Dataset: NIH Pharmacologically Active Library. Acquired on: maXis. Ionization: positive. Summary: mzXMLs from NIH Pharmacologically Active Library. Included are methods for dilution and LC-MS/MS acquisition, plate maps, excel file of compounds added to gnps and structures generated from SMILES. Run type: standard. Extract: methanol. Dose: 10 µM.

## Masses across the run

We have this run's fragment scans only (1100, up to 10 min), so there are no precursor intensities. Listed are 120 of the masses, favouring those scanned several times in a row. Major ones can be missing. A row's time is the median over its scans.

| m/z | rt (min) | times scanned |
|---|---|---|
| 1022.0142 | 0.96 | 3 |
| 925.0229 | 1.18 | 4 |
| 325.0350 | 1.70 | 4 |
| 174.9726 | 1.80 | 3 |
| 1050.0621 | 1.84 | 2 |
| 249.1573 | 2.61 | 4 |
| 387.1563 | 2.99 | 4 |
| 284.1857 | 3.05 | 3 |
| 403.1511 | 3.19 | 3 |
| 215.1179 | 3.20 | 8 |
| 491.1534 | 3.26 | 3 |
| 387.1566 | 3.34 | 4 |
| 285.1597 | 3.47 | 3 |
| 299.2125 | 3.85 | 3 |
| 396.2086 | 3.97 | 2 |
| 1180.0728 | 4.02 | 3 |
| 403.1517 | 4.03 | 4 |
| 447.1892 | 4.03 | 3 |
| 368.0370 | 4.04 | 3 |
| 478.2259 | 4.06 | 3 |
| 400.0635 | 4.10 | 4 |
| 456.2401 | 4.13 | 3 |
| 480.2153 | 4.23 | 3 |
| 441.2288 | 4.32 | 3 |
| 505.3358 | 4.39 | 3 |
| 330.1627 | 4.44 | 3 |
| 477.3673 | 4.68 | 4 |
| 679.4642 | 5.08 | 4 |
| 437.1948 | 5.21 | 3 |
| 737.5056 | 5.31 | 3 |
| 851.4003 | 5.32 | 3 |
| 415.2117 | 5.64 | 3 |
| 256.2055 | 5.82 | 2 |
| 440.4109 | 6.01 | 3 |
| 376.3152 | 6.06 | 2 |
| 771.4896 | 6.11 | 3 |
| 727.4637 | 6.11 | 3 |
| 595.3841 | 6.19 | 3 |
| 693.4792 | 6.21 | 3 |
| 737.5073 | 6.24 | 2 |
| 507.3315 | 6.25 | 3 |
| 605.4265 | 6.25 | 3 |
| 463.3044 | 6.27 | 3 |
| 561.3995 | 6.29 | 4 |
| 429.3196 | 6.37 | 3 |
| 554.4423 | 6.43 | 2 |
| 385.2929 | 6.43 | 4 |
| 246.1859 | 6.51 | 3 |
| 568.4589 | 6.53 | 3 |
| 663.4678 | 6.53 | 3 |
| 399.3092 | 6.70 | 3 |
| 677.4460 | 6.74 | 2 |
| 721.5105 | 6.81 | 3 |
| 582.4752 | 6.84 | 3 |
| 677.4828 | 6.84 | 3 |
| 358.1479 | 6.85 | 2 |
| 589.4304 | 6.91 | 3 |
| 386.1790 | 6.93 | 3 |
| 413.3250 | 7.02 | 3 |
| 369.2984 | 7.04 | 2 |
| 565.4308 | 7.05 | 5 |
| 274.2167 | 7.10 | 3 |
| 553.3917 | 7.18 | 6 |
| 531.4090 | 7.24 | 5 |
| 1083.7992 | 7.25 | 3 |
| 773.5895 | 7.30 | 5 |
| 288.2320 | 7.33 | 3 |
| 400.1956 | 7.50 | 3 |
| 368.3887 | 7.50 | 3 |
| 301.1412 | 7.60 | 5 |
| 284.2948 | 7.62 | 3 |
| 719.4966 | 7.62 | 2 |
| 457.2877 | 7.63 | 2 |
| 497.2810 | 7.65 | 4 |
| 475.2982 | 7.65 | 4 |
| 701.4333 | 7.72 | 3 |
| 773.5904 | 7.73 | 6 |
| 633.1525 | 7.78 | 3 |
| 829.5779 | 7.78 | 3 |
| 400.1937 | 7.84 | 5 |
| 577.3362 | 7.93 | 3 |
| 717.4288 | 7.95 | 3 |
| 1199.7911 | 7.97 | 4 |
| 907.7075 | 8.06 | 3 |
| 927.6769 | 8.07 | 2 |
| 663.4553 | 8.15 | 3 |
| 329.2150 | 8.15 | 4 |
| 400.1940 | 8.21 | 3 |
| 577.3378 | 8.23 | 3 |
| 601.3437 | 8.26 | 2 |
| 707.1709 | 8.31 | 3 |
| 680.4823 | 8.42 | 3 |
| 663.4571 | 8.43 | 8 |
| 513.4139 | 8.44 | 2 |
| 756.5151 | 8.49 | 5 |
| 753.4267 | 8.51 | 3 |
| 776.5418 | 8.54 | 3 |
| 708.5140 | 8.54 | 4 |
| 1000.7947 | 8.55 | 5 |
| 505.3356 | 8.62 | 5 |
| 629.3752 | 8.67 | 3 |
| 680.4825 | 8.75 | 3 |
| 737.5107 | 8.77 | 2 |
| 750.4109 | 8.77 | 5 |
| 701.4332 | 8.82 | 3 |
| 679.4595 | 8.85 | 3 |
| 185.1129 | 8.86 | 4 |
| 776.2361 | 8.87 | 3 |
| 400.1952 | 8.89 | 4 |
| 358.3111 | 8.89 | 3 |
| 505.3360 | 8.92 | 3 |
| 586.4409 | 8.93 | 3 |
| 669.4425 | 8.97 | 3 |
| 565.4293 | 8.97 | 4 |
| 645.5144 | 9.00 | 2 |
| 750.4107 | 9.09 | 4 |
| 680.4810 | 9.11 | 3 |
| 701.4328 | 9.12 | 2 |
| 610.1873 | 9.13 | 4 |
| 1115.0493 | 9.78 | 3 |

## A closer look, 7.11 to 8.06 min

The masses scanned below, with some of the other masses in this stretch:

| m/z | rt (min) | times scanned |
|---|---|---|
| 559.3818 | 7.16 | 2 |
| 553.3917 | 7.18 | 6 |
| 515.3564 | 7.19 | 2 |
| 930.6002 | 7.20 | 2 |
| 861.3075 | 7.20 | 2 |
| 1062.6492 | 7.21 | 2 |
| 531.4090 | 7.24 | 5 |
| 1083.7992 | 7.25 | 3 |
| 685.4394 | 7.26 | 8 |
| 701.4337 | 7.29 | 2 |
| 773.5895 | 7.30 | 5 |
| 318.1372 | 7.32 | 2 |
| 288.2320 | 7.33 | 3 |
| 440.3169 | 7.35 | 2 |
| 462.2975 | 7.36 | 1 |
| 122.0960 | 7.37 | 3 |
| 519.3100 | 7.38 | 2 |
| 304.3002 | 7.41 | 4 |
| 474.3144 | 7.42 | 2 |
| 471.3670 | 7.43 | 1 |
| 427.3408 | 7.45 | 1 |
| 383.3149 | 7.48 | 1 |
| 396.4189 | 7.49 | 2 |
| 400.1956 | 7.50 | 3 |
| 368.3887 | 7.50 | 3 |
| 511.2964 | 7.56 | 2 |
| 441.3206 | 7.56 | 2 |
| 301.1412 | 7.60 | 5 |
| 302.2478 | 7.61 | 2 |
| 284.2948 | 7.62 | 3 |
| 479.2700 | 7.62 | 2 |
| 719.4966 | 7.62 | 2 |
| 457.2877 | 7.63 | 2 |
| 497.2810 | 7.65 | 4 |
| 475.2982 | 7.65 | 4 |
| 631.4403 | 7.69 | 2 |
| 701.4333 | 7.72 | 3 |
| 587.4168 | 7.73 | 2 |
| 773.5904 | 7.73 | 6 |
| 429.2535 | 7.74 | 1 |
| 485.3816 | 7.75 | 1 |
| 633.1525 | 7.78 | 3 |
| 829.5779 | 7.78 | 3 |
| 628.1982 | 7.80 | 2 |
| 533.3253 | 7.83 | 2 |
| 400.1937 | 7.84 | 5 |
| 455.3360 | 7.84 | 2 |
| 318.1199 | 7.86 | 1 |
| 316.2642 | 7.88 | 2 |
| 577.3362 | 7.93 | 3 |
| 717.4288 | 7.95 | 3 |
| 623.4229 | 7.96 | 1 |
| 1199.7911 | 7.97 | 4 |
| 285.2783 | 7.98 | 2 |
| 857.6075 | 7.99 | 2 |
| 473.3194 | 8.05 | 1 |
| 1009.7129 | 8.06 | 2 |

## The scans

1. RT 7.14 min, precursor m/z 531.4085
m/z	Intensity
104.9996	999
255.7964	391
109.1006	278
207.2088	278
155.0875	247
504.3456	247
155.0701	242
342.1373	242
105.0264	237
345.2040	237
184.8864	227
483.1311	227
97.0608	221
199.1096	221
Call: Ion formula probably C30H59O5S+. A better scan would help confirm this. Some main peaks are unassigned, so the spectrum may be mixed.

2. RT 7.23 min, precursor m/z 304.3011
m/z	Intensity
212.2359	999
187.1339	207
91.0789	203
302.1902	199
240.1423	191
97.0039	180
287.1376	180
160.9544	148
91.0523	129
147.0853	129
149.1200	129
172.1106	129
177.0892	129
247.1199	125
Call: Ion formula C21H38N+; adduct and structure open. Some main peaks are unassigned, so the spectrum may be mixed.

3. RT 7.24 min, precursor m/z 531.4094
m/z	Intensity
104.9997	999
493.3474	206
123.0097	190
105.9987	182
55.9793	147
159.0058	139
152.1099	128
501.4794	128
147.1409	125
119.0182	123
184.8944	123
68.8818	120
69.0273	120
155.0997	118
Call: Likely formula C30H58O5S ([M+H]+, ion C30H59O5S+). Some main peaks are unassigned, so the spectrum may be mixed.

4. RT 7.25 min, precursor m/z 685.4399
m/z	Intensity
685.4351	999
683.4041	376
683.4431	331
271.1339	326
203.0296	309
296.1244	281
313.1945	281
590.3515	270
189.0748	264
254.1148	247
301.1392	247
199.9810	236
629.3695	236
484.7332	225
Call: Ion formula C42H63NaO4P+; adduct and structure open. Another ion of the same compound would help confirm this.

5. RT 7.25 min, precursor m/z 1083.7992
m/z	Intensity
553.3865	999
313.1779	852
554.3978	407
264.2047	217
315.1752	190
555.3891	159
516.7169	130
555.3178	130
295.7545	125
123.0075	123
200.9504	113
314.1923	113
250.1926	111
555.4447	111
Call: Elutes with scan 3, and together they fit one molecule, C30H58O5S, as [M+H]+ there and [2M+Na]+ here. That would make the ion C60H116NaO10S2+.

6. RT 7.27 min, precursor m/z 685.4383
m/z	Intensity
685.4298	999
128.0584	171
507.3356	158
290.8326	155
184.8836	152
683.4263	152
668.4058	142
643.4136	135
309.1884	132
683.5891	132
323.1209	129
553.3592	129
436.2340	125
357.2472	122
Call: Ion formula C42H63NaO4P+; adduct and structure open. Another ion of the same compound would help confirm this.

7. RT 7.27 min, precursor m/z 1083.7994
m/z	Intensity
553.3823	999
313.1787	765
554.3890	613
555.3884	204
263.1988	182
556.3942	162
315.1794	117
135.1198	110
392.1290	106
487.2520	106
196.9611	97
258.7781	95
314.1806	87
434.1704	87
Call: Comes out with scan 3, and the two masses fit one molecule, C30H58O5S, as [M+H]+ there and [2M+Na]+ here. So this ion is probably C60H116NaO10S2+.

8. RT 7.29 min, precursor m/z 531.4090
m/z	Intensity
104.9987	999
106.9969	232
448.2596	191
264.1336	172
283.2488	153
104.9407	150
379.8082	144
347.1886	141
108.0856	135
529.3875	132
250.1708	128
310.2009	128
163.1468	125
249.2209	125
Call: Ion formula probably C30H59O5S+. A better scan would help confirm this.

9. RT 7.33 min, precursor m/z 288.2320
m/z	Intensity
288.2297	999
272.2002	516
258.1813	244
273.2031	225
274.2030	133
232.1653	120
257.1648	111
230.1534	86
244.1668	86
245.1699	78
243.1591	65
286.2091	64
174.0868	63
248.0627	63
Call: Ion formula probably C19H30NO+.

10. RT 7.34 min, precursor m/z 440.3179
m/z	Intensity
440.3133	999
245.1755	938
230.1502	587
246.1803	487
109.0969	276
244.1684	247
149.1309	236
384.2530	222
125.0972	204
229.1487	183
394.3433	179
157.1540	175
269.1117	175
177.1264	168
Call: Ion formula probably C28H42NO3+. A better scan would help confirm this. Some main peaks are unassigned, so the spectrum may be mixed.

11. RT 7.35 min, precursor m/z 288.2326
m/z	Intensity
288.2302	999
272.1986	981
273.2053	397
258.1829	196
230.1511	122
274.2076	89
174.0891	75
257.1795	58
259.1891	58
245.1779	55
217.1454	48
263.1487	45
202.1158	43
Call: Likely formula C19H29NO ([M+H]+, ion C19H30NO+). Estimated probability 0.74.
Annotated peaks:
- 288.2302: C19H30NO+ precursor
- 272.1986: C18H26NO+ (CH4 lost)
- 258.1829: C17H24NO+ (C2H6 lost)
- 230.1511: C15H20NO+ (C4H10 lost)
- 174.0891: C11H12NO+
Possible structures for C19H29NO [M+H]+ (probability):
- CC(C)(C)c1cc(C(C)(C)C)c2oc(C(C)(C)C)nc2c1 (in silico) 9%
- CC(C)(C)c1cc2c(c(C(C)(C)C)n1)OCC21CCCC1 4%
- none of these 87%

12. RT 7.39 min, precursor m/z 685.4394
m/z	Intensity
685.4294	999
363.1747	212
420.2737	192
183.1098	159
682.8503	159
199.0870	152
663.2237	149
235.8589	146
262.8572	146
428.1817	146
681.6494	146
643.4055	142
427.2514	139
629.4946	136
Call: Ion formula probably C42H63NaO4P+. Another ion of the same compound would help confirm this.

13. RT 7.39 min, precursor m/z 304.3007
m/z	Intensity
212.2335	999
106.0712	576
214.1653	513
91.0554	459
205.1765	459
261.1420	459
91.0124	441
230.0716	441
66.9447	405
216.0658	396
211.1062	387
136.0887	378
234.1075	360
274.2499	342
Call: Ion formula probably C21H38N+. Some main peaks are unassigned, so the spectrum may be mixed.

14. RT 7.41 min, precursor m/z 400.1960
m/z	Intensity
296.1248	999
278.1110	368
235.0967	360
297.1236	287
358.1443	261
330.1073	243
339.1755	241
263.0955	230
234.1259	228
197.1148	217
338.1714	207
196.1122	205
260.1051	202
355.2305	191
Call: [M+H]+ of C23H29NO3S, probably CCCOC(=O)c1c(-c2ccccc2)nc(CC)c(C(=O)SCC)c1CCC. Estimated probability 0.83.
Annotated peaks:
- 358.1443: C20H24NO3S+ (C3H6 lost)
- 339.1755: C22H27OS+ (CH3NO2 lost)
- 338.1714: C21H24NO3+ (piece *C(=O)c1c(CC)nc(-c2ccccc2)c(C(=O)OCCC)c1CCC)
- 296.1248: C18H18NO3+
- 234.1259: C17H16N+
- 197.1148: C11H17O3+
- 196.1122: C14H14N+
Possible structures for C23H29NO3S [M+H]+ (probability):
- CCCOC(=O)c1c(-c2ccccc2)nc(CC)c(C(=O)SCC)c1CCC 83%
- none of these 17%

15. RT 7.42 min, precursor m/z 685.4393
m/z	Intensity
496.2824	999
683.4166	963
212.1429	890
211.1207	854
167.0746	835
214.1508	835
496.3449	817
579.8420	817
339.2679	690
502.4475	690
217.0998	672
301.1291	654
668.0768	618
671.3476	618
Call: Ion formula C42H63NaO4P+; adduct and structure open. Another ion of the same compound would help confirm this.

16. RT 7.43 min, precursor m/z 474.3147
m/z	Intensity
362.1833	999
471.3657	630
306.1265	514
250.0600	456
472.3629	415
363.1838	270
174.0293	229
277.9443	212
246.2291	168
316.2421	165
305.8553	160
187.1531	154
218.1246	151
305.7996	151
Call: Ion formula probably C28H45NO3P+. A better scan would help confirm this. Some main peaks are unassigned, so the spectrum may be mixed.

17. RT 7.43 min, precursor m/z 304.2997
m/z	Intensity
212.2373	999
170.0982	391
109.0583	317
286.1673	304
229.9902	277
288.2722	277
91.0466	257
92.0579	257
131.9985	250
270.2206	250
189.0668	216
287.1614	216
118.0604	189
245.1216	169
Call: Tentatively Benzododecinium, CCCCCCCCCCCC[N+](C)(C)Cc1ccccc1 or a related isomer (C21H38N, [M]+). Some main peaks are unassigned, so the spectrum may be mixed.

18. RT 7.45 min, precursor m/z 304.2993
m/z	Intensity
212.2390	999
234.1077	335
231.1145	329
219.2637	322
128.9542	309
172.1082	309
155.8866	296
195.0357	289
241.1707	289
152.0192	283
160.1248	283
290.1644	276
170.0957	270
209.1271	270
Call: Ion formula probably C21H38N+. Some main peaks are unassigned, so the spectrum may be mixed.

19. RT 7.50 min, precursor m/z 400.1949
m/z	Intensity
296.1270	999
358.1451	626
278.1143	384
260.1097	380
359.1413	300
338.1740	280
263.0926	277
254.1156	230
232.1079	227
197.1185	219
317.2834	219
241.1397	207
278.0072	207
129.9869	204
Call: [M+H]+ of C23H29NO3S, probably CCCOC(=O)c1c(-c2ccccc2)nc(CC)c(C(=O)SCC)c1CCC. Estimated probability 0.79.
Annotated peaks:
- 358.1451: C20H24NO3S+ (C3H6 lost)
- 296.1270: C18H18NO3+
- 278.1143: C18H16NO2+
- 260.1097: C15H18NOS+
- 254.1156: C16H16NO2+
- 197.1185: C11H17O3+
Possible structures for C23H29NO3S [M+H]+ (probability):
- CCCOC(=O)c1c(-c2ccccc2)nc(CC)c(C(=O)SCC)c1CCC 79%
- none of these 21%

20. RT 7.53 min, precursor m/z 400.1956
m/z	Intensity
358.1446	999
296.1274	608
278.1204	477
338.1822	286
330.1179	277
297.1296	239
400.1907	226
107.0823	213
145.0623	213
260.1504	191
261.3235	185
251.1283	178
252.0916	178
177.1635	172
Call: [M+H]+ of C23H29NO3S, probably CCCOC(=O)c1c(-c2ccccc2)nc(CC)c(C(=O)SCC)c1CCC. Estimated probability 0.83.
Annotated peaks:
- 400.1907: C23H30NO3S+ precursor
- 358.1446: C20H24NO3S+ (C3H6 lost)
- 330.1179: C18H20NO3S+ (C5H10 lost)
- 278.1204: C15H20NO2S+
- 177.1635: C13H21+
Possible structures for C23H29NO3S [M+H]+ (probability):
- CCCOC(=O)c1c(-c2ccccc2)nc(CC)c(C(=O)SCC)c1CCC 83%
- none of these 17%

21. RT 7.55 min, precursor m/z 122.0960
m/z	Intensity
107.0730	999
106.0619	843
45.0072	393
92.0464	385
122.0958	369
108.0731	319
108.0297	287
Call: Ion formula C8H12N+; adduct and structure open. A better scan would help confirm this. Some main peaks are unassigned, so the spectrum may be mixed.

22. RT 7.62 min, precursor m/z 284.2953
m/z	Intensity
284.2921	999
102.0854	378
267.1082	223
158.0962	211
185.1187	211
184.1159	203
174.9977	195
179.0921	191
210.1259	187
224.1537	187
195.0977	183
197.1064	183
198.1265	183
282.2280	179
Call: Ion formula probably C18H38NO+. Some main peaks are unassigned, so the spectrum may be mixed.

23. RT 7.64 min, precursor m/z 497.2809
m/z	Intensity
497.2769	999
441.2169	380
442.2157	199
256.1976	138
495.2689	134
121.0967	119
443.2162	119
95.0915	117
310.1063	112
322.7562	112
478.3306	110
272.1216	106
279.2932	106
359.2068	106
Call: Ion formula probably C28H43NaO4P+. Another ion of the same compound would help confirm this.

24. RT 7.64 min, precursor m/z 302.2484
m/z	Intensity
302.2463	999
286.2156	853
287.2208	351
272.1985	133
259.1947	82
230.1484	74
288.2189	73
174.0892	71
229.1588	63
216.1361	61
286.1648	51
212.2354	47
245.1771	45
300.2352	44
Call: Ion formula probably C20H32NO+. Estimated probability 0.60.
Annotated peaks:
- 302.2463: C20H32NO+ precursor
- 286.2156: C19H28NO+ (CH4 lost)
- 272.1985: C18H26NO+ (C2H6 lost)
- 229.1588: C16H21O+ (C4H11N lost)
- 216.1361: C14H18NO+ (C6H14 lost)
- 174.0892: C11H12NO+

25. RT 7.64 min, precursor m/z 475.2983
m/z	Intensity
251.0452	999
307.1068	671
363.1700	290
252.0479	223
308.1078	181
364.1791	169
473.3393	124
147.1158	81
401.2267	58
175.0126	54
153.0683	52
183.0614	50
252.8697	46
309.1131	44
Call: [M+H]+ of C28H43O4P; best candidate, uncertain: bis(2,4-ditert-butylphenyl) hydrogen phosphate, CC(C)(C)c1ccc(OP(=O)(O)Oc2ccc(C(C)(C)C)cc2C(C)(C)C)c(C(C)(C)C)c1. Estimated probability 0.64. Likely class: Organic phosphoric acids and derivatives.
Annotated peaks:
- 401.2267: C24H34O3P+ (C4H10O lost)
- 363.1700: C20H28O4P+
- 307.1068: C16H20O4P+
- 251.0452: C12H12O4P+
- 147.1158: C11H15+
Possible structures for C28H43O4P [M+H]+ (probability):
- bis(2,4-ditert-butylphenyl) hydrogen phosphate, CC(C)(C)c1ccc(OP(=O)(O)Oc2ccc(C(C)(C)C)cc2C(C)(C)C)c(C(C)(C)C)c1 64%
- none of these 36%

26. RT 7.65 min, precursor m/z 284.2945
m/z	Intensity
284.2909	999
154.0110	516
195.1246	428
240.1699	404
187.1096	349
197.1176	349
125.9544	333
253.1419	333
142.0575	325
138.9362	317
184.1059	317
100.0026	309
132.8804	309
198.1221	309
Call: Ion formula probably C18H38NO+. Some main peaks are unassigned, so the spectrum may be mixed.

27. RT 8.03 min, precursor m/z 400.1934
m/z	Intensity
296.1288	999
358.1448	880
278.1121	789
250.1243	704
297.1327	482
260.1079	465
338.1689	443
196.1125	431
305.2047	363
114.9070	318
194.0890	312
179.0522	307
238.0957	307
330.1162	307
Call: [M+H]+ of C23H29NO3S, probably CCCOC(=O)c1c(-c2ccccc2)nc(CC)c(C(=O)SCC)c1CCC. Estimated probability 0.79.
Annotated peaks:
- 358.1448: C20H24NO3S+ (C3H6 lost)
- 330.1162: C18H20NO3S+ (C5H10 lost)
- 260.1079: C15H18NOS+
- 196.1125: C14H14N+
- 179.0522: C10H11OS+
Possible structures (probability):
- CCCOC(=O)c1c(-c2ccccc2)nc(CC)c(C(=O)SCC)c1CCC as [M+H]+ 79%
- CCCOC(=O)c1c(CC)c(C(=O)SCC)c(CC)[n+](C)c1-c1ccccc1 as [M]+ 8%
- none of these 13%

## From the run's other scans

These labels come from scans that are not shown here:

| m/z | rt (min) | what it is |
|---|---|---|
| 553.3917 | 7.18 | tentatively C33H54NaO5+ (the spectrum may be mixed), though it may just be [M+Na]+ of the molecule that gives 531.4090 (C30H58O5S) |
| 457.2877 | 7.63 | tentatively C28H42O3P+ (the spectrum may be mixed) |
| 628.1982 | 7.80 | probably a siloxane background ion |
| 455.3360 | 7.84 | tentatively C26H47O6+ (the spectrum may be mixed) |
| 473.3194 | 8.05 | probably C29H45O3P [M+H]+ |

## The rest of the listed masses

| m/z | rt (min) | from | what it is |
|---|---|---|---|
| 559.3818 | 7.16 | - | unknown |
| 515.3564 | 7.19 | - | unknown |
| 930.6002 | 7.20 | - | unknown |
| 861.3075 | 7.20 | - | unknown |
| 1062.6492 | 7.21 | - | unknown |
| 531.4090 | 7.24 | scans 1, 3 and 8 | probably C30H58O5S [M+H]+ (the spectrum may be mixed) |
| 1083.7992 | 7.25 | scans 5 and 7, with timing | probably [2M+Na]+ of the molecule that gives 531.4090 (C30H58O5S) |
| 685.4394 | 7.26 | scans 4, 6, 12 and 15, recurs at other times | probably C42H63NaO4P+ (perhaps background, or a peak's tail) |
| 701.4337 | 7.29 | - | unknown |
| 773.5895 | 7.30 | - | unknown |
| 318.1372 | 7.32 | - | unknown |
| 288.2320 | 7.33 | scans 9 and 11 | probably C19H29NO [M+H]+ |
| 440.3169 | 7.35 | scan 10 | tentatively C28H42NO3+ (the spectrum may be mixed) |
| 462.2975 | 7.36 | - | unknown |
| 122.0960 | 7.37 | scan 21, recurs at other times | probably C8H12N+ (the spectrum may be mixed) (perhaps background, or a peak's tail) |
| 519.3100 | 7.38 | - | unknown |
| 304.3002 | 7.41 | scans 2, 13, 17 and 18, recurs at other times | tentatively Benzododecinium or an isomer, C21H38N [M]+ (the spectrum may be mixed), usually a lab contaminant (perhaps background, or a peak's tail) |
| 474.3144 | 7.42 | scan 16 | tentatively C28H45NO3P+ (the spectrum may be mixed) |
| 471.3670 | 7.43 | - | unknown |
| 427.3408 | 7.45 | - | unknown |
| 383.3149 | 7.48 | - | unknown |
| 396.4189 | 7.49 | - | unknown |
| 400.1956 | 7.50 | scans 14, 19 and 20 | likely CCCOC(=O)c1c(-c2ccccc2)nc(CC)c(C(=O)SCC)c1CCC, C23H29NO3S [M+H]+ |
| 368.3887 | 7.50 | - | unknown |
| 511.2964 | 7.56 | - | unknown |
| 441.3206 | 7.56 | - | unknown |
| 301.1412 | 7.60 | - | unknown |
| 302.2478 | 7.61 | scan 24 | tentatively C20H32NO+ |
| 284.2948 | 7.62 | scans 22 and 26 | tentatively C18H38NO+ (the spectrum may be mixed) |
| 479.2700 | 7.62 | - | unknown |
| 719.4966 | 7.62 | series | likely a PEG-type polymer or detergent, in a series with steps of C2H4O |
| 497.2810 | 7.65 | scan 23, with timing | probably [M+Na]+ of the molecule that gives 475.2982 (C28H43O4P), usually a lab contaminant |
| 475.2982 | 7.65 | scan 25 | tentatively bis(2,4-ditert-butylphenyl) hydrogen phosphate, C28H43O4P [M+H]+, usually a lab contaminant |
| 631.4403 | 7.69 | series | likely a PEG-type polymer or detergent, in a series with steps of C2H4O |
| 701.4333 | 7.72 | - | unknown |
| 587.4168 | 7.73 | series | likely a PEG-type polymer or detergent, in a series with steps of C2H4O |
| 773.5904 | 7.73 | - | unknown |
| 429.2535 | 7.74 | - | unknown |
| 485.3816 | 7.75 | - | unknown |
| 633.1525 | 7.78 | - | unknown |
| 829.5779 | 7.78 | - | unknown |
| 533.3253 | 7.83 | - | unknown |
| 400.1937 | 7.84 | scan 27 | likely CCCOC(=O)c1c(-c2ccccc2)nc(CC)c(C(=O)SCC)c1CCC, C23H29NO3S [M+H]+ |
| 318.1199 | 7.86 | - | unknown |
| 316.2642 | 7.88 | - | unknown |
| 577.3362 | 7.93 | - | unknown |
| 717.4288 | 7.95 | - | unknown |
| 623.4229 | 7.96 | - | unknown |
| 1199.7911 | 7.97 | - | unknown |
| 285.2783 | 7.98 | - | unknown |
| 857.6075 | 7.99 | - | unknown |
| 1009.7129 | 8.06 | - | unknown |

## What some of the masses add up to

- At 7.24 min, 2 masses probably come from one molecule, C30H58O5S: 531.4090 [M+H]+ and 1083.7992 [2M+Na]+.
- At 7.65 min, 2 masses probably come from one molecule, tentatively bis(2,4-ditert-butylphenyl) hydrogen phosphate (C28H43O4P), usually a lab contaminant: 475.2982 [M+H]+ and 497.2810 [M+Na]+.